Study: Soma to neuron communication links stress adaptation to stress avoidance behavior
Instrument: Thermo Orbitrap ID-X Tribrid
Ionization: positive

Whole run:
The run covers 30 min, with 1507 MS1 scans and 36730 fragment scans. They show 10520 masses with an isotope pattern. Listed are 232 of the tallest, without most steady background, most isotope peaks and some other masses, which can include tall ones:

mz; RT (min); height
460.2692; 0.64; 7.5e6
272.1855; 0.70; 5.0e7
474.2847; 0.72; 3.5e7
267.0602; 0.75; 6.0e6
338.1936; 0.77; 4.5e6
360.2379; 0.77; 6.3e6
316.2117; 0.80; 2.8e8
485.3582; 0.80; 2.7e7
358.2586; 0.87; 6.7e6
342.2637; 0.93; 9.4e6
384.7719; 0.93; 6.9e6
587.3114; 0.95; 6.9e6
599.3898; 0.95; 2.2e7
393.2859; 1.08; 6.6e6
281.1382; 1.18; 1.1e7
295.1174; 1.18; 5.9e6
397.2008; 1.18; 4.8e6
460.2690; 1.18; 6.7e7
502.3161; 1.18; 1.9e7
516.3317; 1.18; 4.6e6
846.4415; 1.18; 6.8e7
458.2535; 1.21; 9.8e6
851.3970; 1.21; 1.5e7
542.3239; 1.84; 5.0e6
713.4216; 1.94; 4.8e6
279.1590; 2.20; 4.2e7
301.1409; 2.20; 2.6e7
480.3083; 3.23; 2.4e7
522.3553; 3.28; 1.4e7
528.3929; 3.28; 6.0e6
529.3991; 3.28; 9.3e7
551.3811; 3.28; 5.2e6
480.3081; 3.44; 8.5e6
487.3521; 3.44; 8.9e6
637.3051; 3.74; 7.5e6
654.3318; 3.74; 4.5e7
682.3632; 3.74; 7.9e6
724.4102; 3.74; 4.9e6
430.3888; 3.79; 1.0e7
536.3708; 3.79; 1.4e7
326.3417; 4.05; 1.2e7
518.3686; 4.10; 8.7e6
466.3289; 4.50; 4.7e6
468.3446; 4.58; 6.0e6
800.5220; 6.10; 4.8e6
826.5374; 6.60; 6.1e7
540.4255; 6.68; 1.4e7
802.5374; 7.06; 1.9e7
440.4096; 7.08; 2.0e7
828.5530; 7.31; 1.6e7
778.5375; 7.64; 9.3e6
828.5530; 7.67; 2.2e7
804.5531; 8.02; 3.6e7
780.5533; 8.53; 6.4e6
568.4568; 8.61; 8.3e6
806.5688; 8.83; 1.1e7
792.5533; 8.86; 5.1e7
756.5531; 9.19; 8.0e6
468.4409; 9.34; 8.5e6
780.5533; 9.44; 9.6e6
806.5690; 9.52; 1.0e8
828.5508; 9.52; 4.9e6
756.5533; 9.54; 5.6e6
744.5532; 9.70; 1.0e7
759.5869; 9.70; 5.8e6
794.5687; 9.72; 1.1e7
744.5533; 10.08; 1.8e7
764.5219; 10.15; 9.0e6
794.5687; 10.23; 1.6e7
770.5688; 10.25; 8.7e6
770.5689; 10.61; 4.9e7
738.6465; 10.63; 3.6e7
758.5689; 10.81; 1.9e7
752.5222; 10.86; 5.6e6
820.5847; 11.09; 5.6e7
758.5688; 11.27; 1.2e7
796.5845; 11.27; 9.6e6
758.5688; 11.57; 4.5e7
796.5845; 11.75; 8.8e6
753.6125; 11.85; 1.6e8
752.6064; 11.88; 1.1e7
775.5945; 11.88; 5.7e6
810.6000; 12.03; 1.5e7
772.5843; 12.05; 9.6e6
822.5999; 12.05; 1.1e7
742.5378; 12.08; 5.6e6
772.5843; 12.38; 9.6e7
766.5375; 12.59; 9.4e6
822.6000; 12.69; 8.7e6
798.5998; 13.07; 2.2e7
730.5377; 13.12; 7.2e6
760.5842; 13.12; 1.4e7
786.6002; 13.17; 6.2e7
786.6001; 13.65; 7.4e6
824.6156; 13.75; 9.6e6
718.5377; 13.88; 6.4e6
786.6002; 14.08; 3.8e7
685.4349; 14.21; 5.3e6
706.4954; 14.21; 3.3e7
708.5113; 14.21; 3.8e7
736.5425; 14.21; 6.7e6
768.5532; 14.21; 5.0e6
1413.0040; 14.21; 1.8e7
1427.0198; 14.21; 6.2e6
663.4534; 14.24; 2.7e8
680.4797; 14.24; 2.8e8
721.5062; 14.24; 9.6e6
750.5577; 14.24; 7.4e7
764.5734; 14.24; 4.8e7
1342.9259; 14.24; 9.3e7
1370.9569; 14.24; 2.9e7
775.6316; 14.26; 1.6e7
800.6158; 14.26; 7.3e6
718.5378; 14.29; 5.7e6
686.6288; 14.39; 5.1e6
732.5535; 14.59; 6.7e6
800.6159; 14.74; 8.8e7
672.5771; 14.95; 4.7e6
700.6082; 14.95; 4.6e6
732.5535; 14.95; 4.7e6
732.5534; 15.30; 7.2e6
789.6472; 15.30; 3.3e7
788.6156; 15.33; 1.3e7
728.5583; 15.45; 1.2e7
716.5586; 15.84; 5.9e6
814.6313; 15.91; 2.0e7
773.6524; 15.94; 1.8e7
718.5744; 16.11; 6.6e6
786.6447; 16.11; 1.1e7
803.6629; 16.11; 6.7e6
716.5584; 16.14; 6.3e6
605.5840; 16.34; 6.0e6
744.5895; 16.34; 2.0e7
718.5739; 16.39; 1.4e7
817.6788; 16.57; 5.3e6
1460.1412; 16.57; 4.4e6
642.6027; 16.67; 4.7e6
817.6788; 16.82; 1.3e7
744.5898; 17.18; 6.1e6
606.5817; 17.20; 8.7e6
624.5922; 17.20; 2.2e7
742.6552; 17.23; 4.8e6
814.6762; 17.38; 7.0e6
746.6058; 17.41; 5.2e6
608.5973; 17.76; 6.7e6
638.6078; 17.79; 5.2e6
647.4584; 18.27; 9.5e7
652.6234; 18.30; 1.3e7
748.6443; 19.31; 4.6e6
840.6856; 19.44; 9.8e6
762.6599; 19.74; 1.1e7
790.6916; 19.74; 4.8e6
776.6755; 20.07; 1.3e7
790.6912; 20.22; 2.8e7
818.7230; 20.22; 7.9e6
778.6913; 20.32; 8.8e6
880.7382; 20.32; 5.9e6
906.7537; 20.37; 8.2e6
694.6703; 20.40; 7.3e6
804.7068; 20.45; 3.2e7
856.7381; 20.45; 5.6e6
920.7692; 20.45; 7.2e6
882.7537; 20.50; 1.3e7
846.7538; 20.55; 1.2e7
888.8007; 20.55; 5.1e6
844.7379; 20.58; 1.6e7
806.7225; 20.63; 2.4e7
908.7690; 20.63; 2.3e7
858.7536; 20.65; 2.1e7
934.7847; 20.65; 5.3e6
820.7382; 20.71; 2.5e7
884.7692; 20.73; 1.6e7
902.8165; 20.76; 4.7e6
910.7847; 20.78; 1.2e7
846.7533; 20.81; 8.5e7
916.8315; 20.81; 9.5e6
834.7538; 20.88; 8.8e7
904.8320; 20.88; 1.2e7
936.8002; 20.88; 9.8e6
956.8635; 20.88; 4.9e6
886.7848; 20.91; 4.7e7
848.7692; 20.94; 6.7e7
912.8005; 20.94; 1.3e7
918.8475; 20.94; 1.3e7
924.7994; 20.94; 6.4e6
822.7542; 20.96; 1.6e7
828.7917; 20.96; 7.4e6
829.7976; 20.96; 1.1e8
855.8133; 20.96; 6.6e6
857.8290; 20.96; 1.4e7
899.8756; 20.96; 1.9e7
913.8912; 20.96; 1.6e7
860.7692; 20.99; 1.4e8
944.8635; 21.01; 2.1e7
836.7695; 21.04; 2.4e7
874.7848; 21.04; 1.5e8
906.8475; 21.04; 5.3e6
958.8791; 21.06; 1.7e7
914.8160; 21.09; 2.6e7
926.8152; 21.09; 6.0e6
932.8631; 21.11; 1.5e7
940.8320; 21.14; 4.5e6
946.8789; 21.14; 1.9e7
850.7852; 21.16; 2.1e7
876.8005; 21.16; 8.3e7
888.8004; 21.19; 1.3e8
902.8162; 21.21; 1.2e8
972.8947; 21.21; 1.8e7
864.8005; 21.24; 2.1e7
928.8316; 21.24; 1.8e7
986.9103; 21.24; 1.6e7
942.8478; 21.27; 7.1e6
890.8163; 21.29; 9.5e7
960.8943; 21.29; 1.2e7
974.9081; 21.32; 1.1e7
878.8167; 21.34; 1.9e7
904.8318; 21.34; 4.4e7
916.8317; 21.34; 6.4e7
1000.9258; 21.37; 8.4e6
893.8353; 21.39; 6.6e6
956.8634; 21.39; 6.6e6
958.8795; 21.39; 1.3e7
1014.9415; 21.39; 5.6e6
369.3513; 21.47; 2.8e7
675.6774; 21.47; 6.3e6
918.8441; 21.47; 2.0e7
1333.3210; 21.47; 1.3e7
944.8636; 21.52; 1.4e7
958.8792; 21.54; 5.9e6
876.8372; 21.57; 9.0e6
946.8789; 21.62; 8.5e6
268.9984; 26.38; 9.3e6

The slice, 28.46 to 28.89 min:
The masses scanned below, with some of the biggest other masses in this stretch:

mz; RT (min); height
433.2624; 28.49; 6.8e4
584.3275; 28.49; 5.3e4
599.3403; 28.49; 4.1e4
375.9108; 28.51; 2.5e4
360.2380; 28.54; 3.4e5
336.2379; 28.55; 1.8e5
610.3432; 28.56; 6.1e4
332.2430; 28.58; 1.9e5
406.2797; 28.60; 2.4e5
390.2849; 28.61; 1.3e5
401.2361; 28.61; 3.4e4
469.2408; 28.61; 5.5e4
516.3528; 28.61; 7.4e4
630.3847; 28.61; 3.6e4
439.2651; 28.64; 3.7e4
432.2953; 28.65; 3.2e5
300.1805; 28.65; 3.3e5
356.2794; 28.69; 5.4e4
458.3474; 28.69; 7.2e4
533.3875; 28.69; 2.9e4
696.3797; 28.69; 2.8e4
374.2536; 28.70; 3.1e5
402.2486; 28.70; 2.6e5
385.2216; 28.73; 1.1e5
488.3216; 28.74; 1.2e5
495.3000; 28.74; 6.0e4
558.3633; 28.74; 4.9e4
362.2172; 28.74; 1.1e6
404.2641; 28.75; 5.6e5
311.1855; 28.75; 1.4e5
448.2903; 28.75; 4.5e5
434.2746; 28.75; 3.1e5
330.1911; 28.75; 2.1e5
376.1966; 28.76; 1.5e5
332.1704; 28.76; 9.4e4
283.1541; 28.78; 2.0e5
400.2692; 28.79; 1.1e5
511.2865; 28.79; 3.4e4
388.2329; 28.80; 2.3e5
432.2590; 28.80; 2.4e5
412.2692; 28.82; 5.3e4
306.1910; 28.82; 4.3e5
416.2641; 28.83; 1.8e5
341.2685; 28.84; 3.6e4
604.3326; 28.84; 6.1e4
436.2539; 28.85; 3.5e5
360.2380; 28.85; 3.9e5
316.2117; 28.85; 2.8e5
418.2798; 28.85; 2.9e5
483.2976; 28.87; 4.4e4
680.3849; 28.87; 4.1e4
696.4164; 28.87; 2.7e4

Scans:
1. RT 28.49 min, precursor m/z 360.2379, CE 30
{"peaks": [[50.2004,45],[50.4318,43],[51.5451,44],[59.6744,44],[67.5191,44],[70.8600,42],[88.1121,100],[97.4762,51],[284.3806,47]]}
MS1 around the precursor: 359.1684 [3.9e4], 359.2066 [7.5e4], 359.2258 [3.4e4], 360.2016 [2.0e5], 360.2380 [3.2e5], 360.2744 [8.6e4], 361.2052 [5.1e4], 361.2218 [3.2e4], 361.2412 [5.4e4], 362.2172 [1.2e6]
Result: Ion formula probably C18H34NO6+. A better scan would help confirm this. Some main peaks are unassigned, so the spectrum may be mixed. The spectrum may be mixed.

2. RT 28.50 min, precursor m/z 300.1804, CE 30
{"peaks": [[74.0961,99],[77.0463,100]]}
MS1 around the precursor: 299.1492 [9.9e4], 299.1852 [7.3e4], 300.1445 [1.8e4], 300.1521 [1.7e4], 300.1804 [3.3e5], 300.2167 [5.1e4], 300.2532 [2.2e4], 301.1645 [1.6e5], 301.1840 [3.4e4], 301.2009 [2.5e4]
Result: Ion formula probably C15H26NO5+. A better scan would help confirm this. (p = 0.71).
Annotated peaks: 74.0961 C4H12N+

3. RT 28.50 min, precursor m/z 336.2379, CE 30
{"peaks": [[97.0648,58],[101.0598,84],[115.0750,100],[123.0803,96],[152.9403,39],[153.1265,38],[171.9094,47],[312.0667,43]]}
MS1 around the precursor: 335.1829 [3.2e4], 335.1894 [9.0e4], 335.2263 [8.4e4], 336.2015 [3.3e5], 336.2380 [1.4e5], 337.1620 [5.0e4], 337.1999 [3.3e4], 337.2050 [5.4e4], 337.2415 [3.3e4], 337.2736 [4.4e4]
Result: Ion formula probably C16H34NO6+. (p = 0.88) The spectrum may be mixed.
Annotated peaks: 153.1265 C10H17O+ | 123.0803 C8H11O+ | 115.0750 C6H11O2+ | 101.0598 C5H9O2+ | 97.0648 C6H9O+

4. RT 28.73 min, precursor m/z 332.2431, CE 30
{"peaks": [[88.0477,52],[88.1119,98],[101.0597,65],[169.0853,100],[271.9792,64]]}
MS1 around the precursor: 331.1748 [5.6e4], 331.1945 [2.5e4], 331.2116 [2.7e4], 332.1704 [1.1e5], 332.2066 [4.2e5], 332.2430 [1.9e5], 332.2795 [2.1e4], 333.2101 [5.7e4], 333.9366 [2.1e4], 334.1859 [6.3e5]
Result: Ion formula probably C17H34NO5+. A better scan would help confirm this. (p = 0.86) The spectrum may be mixed.
Annotated peaks: 169.0853 C9H13O3+ | 101.0597 C5H9O2+ | 88.1119 C5H14N+

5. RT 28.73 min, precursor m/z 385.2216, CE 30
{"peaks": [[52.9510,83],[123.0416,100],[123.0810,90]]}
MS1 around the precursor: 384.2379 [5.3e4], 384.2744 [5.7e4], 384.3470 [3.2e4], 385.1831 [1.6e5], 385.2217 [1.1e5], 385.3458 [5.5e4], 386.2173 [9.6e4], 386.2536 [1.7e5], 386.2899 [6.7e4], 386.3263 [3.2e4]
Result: Ion formula probably C20H33O7+. A better scan would help confirm this. Some main peaks are unassigned, so the spectrum may be mixed. The spectrum may be mixed.

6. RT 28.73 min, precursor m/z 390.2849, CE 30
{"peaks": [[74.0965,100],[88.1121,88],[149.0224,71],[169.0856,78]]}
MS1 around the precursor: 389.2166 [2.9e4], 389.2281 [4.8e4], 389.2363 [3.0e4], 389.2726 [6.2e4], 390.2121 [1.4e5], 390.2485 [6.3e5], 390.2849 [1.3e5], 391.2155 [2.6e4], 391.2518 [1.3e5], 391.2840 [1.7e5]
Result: Ion formula probably C20H40NO6+. A better scan would help confirm this. (p = 0.82) The spectrum may be mixed.
Annotated peaks: 169.0856 C9H13O3+ | 149.0224 C8H5O3+ | 88.1121 C5H14N+ | 74.0965 C4H12N+

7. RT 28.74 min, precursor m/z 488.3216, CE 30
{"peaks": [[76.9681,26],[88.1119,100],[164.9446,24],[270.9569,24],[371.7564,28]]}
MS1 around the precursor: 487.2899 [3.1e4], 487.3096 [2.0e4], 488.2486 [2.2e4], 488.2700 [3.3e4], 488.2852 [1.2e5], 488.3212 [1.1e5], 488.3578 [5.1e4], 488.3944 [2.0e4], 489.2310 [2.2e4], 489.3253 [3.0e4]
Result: Small ions: 88.1119 C5H14N+. Formula candidates: C25H46NO8+ 0.10. The spectrum may be mixed.

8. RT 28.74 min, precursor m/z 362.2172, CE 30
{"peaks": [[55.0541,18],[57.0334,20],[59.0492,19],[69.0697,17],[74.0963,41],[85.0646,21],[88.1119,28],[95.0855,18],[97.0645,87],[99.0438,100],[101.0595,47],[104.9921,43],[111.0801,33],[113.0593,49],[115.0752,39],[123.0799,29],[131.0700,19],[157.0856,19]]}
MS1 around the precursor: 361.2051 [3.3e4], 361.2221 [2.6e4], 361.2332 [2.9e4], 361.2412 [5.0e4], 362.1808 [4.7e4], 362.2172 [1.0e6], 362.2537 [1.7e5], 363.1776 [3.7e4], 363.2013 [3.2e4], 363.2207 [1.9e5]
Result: Ion formula probably C17H32NO7+. (p = 0.57).
Annotated peaks: 157.0856 C8H13O3+ | 131.0700 C6H11O3+ | 123.0799 C8H11O+ | 115.0752 C6H11O2+ | 113.0593 C6H9O2+ | 111.0801 C7H11O+ | 101.0595 C5H9O2+ | 99.0438 C5H7O2+ | 97.0645 C6H9O+ | 95.0855 C7H11+ | 88.1119 C5H14N+ | 85.0646 C5H9O+ | 74.0963 C4H12N+ | 69.0697 C5H9+ | 59.0492 C3H7O+ | 57.0334 C3H5O+ | 55.0541 C4H7+
Possible structures for C17H28O7 [M+NH4]+ (probability): Monic acid A, CC(=CC(=O)O)CC1OCC(CC2OC2C(C)C(C)O)C(O)C1O (18%) | CC(=CC(=O)O)C(O)C1OCC(CC=CC(C)C(C)O)C(O)C1O (6%) | none of these (76%)

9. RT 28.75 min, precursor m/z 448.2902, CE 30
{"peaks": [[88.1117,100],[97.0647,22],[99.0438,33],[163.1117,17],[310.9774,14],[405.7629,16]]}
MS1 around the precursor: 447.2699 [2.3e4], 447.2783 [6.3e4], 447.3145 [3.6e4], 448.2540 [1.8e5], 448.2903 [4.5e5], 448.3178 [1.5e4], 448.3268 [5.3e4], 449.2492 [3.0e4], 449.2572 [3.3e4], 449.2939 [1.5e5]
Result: Ion formula probably C22H42NO8+. (p = 0.51).
Annotated peaks: 163.1117 C11H15O+ | 99.0438 C5H7O2+ | 97.0647 C6H9O+ | 88.1117 C5H14N+

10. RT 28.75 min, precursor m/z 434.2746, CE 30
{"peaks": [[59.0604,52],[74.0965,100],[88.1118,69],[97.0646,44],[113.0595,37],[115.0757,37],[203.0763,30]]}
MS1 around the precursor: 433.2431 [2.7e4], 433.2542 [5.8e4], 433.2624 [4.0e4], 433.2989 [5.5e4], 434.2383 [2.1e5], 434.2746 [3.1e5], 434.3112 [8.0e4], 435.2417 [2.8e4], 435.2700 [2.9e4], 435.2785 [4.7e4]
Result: Ion formula probably C21H40NO8+. A better scan would help confirm this. (p = 0.83) The spectrum may be mixed.
Annotated peaks: 115.0757 C6H11O2+ | 113.0595 C6H9O2+ | 97.0646 C6H9O+ | 88.1118 C5H14N+ | 74.0965 C4H12N+

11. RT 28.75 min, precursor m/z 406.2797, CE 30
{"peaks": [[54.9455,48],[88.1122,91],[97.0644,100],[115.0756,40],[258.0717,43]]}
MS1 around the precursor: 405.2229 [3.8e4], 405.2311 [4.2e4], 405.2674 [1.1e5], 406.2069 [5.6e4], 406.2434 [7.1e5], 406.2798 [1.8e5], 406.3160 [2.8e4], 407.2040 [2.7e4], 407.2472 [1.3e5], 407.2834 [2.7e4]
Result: Ion formula probably C20H40NO7+. A better scan would help confirm this. (p = 0.88) The spectrum may be mixed.
Annotated peaks: 115.0756 C6H11O2+ | 97.0644 C6H9O+ | 88.1122 C5H14N+

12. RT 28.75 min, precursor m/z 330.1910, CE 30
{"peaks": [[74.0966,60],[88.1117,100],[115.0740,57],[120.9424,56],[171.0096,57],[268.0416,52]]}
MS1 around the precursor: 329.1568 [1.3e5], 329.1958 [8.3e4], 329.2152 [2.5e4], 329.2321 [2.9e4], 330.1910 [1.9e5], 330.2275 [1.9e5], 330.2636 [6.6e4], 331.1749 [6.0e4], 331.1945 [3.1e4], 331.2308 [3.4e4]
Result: Ion formula probably C16H28NO6+. The spectrum may be mixed.

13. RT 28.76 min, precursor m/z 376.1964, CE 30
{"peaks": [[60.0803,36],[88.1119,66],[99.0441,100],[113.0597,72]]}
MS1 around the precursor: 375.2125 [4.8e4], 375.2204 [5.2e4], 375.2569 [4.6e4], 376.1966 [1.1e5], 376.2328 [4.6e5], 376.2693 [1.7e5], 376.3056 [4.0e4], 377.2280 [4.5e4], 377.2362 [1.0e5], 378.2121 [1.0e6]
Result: Ion formula probably C17H30NO8+. (p = 0.88) The spectrum may be mixed.
Annotated peaks: 113.0597 C6H9O2+ | 99.0441 C5H7O2+ | 88.1119 C5H14N+ | 60.0803 C3H10N+

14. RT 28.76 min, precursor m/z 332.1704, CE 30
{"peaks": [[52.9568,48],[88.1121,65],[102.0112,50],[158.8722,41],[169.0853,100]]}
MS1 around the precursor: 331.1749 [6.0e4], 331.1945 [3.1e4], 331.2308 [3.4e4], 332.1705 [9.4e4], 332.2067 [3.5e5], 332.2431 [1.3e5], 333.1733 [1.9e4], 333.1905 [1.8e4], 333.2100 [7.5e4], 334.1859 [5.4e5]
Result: Ion formula probably C15H26NO7+. A better scan would help confirm this. (p = 0.88) The spectrum may be mixed.
Annotated peaks: 169.0853 C9H13O3+ | 88.1121 C5H14N+

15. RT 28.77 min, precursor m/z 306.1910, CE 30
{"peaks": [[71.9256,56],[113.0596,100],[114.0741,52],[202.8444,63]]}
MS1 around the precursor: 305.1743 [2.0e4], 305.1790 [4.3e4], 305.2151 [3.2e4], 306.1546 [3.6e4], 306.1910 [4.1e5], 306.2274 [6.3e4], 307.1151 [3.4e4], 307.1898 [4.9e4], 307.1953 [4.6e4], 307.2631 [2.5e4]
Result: Ion formula probably C14H28NO6+. A better scan would help confirm this. Some main peaks are unassigned, so the spectrum may be mixed.

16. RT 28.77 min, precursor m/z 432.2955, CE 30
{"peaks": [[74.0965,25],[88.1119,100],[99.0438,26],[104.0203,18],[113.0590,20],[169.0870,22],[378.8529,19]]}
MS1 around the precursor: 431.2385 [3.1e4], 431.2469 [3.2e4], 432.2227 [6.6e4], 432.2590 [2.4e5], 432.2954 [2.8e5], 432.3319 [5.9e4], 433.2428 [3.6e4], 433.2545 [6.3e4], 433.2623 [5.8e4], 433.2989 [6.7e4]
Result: Ion formula probably C22H42NO7+. (p = 0.62) The spectrum may be mixed.
Annotated peaks: 113.0590 C6H9O2+ | 99.0438 C5H7O2+ | 88.1119 C5H14N+ | 74.0965 C4H12N+

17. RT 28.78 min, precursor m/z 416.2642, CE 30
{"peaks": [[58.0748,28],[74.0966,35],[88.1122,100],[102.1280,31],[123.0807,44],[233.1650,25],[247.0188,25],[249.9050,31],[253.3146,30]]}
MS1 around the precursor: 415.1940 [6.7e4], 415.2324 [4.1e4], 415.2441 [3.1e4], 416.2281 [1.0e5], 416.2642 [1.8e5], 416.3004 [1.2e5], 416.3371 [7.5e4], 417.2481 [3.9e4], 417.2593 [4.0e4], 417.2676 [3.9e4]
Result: Ion formula probably C21H38NO7+. This ion alone may not settle the call. (p = 0.65) The spectrum may be mixed.
Annotated peaks: 123.0807 C8H11O+ | 102.1280 C6H16N+ | 88.1122 C5H14N+ | 74.0966 C4H12N+

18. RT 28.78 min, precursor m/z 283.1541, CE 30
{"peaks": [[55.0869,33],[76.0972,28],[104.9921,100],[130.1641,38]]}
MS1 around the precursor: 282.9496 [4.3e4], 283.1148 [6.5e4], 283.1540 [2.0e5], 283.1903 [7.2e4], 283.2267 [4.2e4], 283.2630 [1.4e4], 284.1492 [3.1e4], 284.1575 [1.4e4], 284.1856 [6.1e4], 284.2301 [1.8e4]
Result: Ion formula probably C15H23O5+. This ion alone may not settle the call. Some main peaks are unassigned, so the spectrum may be mixed. The spectrum may be mixed.

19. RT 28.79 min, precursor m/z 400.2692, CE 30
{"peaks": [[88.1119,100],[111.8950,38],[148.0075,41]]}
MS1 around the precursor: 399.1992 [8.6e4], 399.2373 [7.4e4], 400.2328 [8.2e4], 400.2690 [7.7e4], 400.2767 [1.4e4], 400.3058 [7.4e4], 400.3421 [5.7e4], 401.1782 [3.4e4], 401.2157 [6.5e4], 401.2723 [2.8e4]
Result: Ion formula probably C21H38NO6+. A better scan would help confirm this. (p = 0.71) The spectrum may be mixed.
Annotated peaks: 88.1119 C5H14N+

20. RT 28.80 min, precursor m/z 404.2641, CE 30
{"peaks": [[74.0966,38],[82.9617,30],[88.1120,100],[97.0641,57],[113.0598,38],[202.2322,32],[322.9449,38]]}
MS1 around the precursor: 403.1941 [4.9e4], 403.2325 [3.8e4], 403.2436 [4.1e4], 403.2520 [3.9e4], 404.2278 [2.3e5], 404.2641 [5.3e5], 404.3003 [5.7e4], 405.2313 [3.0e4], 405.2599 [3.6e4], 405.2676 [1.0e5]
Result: Ion formula probably C20H38NO7+. A better scan would help confirm this. (p = 0.88).
Annotated peaks: 113.0598 C6H9O2+ | 97.0641 C6H9O+ | 88.1120 C5H14N+ | 74.0966 C4H12N+

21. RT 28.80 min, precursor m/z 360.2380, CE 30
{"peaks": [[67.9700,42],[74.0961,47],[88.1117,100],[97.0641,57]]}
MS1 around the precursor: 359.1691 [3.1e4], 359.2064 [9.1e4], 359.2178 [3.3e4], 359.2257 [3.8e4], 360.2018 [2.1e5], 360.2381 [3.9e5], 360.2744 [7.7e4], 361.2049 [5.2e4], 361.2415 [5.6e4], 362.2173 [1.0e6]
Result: Ion formula C18H34NO6+; adduct and structure open. A better scan would help confirm this. (p = 0.90).
Annotated peaks: 97.0641 C6H9O+ | 88.1117 C5H14N+ | 74.0961 C4H12N+

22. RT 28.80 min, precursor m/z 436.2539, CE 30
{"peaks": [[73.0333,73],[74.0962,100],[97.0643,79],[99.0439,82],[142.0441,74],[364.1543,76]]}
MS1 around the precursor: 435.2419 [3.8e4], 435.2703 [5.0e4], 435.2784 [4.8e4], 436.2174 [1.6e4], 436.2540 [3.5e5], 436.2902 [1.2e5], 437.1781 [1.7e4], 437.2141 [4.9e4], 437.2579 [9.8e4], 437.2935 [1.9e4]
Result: Ion formula probably C20H38NO9+. This ion alone may not settle the call. (p = 0.58).
Annotated peaks: 99.0439 C5H7O2+ | 97.0643 C6H9O+ | 74.0962 C4H12N+

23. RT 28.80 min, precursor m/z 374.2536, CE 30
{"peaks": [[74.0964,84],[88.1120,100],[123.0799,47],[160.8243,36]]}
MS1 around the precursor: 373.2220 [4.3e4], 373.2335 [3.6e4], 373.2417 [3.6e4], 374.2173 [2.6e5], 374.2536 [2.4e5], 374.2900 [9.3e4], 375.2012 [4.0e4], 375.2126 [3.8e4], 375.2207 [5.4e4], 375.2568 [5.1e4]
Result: Ion formula probably C19H36NO6+. (p = 0.86) The spectrum may be mixed.
Annotated peaks: 123.0799 C8H11O+ | 88.1120 C5H14N+ | 74.0964 C4H12N+

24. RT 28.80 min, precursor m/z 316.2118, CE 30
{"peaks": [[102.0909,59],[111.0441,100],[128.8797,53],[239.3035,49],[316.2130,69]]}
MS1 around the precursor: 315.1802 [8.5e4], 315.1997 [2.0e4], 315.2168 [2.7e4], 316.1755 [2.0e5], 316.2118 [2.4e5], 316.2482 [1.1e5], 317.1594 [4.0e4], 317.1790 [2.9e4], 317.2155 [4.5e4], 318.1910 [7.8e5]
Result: Ion formula probably C16H30NO5+. (p = 0.73) The spectrum may be mixed.
Annotated peaks: 316.2130 C16H30NO5+ precursor | 111.0441 C6H7O2+ | 102.0909 C5H12NO+

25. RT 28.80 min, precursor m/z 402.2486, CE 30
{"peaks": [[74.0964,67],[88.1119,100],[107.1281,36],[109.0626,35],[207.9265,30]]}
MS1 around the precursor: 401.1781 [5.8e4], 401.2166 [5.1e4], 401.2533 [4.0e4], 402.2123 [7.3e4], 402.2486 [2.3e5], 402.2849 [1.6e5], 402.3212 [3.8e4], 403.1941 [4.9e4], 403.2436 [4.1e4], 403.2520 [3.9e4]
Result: Ion formula probably C20H36NO7+. A better scan would help confirm this. (p = 0.77) The spectrum may be mixed.
Annotated peaks: 88.1119 C5H14N+ | 74.0964 C4H12N+

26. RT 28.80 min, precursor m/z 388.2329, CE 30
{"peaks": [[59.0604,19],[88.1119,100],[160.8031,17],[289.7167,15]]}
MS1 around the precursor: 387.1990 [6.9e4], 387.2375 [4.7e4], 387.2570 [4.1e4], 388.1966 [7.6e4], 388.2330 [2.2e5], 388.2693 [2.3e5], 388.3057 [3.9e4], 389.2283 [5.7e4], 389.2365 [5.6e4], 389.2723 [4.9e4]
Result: Ion formula probably C19H34NO7+. A better scan would help confirm this. (p = 0.83) The spectrum may be mixed.
Annotated peaks: 88.1119 C5H14N+

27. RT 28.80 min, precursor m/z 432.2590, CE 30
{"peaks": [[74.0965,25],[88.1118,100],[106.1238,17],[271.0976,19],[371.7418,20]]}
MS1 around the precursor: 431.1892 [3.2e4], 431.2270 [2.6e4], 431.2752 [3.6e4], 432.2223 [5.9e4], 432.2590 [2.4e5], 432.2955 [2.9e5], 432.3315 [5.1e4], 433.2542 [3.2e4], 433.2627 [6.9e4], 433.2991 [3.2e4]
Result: Small ions: 88.1118 C5H14N+, 74.0965 C4H12N+. The spectrum may be mixed.

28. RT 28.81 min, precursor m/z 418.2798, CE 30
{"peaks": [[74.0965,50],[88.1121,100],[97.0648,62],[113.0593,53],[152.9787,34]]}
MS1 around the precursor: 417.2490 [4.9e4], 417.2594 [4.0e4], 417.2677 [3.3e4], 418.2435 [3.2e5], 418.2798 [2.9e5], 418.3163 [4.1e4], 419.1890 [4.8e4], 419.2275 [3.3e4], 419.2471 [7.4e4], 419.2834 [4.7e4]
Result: Ion formula C21H40NO7+; adduct and structure open. A better scan would help confirm this. (p = 0.91) The spectrum may be mixed.
Annotated peaks: 113.0593 C6H9O2+ | 97.0648 C6H9O+ | 88.1121 C5H14N+ | 74.0965 C4H12N+

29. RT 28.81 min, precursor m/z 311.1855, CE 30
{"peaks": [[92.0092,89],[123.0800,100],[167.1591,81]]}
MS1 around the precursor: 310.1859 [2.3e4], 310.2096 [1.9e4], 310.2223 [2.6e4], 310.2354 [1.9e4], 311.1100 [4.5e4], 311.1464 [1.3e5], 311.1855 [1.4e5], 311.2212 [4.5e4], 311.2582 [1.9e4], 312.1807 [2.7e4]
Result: Ion formula probably C17H27O5+. This ion alone may not settle the call. The spectrum may be mixed.

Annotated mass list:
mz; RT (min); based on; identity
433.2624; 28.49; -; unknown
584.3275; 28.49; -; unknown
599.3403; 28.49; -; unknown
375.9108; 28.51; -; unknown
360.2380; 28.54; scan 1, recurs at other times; tentatively C18H34NO6+ (the spectrum may be mixed) (perhaps background, or a peak's tail)
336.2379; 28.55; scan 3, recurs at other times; tentatively C16H34NO6+ (the spectrum may be mixed) (perhaps background, or a peak's tail)
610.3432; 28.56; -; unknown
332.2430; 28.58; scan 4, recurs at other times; tentatively C17H34NO5+ (the spectrum may be mixed) (perhaps background, or a peak's tail)
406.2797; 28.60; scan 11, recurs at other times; tentatively C20H40NO7+ (the spectrum may be mixed) (perhaps background, or a peak's tail)
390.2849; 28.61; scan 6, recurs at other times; tentatively C20H40NO6+ (the spectrum may be mixed) (perhaps background, or a peak's tail)
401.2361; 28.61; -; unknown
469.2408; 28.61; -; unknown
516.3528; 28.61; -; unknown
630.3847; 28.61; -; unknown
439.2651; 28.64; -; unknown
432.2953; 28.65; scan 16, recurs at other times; tentatively C22H42NO7+ (the spectrum may be mixed) (perhaps background, or a peak's tail)
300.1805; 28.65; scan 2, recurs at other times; tentatively C15H26NO5+ (perhaps background, or a peak's tail)
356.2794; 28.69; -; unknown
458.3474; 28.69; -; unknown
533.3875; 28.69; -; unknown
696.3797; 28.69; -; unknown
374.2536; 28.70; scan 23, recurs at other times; tentatively C19H36NO6+ (the spectrum may be mixed) (perhaps background, or a peak's tail)
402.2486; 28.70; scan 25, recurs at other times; tentatively C20H36NO7+ (the spectrum may be mixed) (perhaps background, or a peak's tail)
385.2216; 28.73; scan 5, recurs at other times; tentatively C20H33O7+ (the spectrum may be mixed) (perhaps background, or a peak's tail)
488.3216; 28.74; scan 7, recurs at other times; unknown (perhaps background, or a peak's tail)
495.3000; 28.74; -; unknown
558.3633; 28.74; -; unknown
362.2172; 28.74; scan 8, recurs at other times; tentatively C17H32NO7+ (perhaps background, or a peak's tail)
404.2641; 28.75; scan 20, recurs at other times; tentatively C20H38NO7+ (perhaps background, or a peak's tail)
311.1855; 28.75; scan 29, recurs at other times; tentatively C17H27O5+ (the spectrum may be mixed) (perhaps background, or a peak's tail)
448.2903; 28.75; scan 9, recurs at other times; tentatively C22H42NO8+ (perhaps background, or a peak's tail)
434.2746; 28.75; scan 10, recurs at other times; tentatively C21H40NO8+ (the spectrum may be mixed) (perhaps background, or a peak's tail)
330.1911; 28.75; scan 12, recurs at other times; tentatively C16H28NO6+ (the spectrum may be mixed) (perhaps background, or a peak's tail)
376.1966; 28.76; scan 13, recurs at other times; tentatively C17H30NO8+ (the spectrum may be mixed) (perhaps background, or a peak's tail)
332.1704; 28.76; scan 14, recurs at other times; tentatively C15H26NO7+ (the spectrum may be mixed) (perhaps background, or a peak's tail)
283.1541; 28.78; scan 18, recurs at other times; tentatively C15H23O5+ (the spectrum may be mixed) (perhaps background, or a peak's tail)
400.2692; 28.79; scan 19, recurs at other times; tentatively C21H38NO6+ (the spectrum may be mixed) (perhaps background, or a peak's tail)
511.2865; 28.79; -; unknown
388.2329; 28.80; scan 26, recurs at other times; tentatively C19H34NO7+ (the spectrum may be mixed) (perhaps background, or a peak's tail)
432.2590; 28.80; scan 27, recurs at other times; unknown (perhaps background, or a peak's tail)
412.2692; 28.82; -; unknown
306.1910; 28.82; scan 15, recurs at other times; tentatively C14H28NO6+ (the spectrum may be mixed) (perhaps background, or a peak's tail)
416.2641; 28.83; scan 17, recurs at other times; tentatively C21H38NO7+ (the spectrum may be mixed) (perhaps background, or a peak's tail)
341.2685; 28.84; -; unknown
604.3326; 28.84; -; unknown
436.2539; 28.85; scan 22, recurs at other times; tentatively C20H38NO9+ (perhaps background, or a peak's tail)
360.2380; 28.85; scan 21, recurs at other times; probably C18H34NO6+ (perhaps background, or a peak's tail)
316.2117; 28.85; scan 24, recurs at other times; tentatively C16H30NO5+ (the spectrum may be mixed) (perhaps background, or a peak's tail)
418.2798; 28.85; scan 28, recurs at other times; probably C21H40NO7+ (the spectrum may be mixed) (perhaps background, or a peak's tail)
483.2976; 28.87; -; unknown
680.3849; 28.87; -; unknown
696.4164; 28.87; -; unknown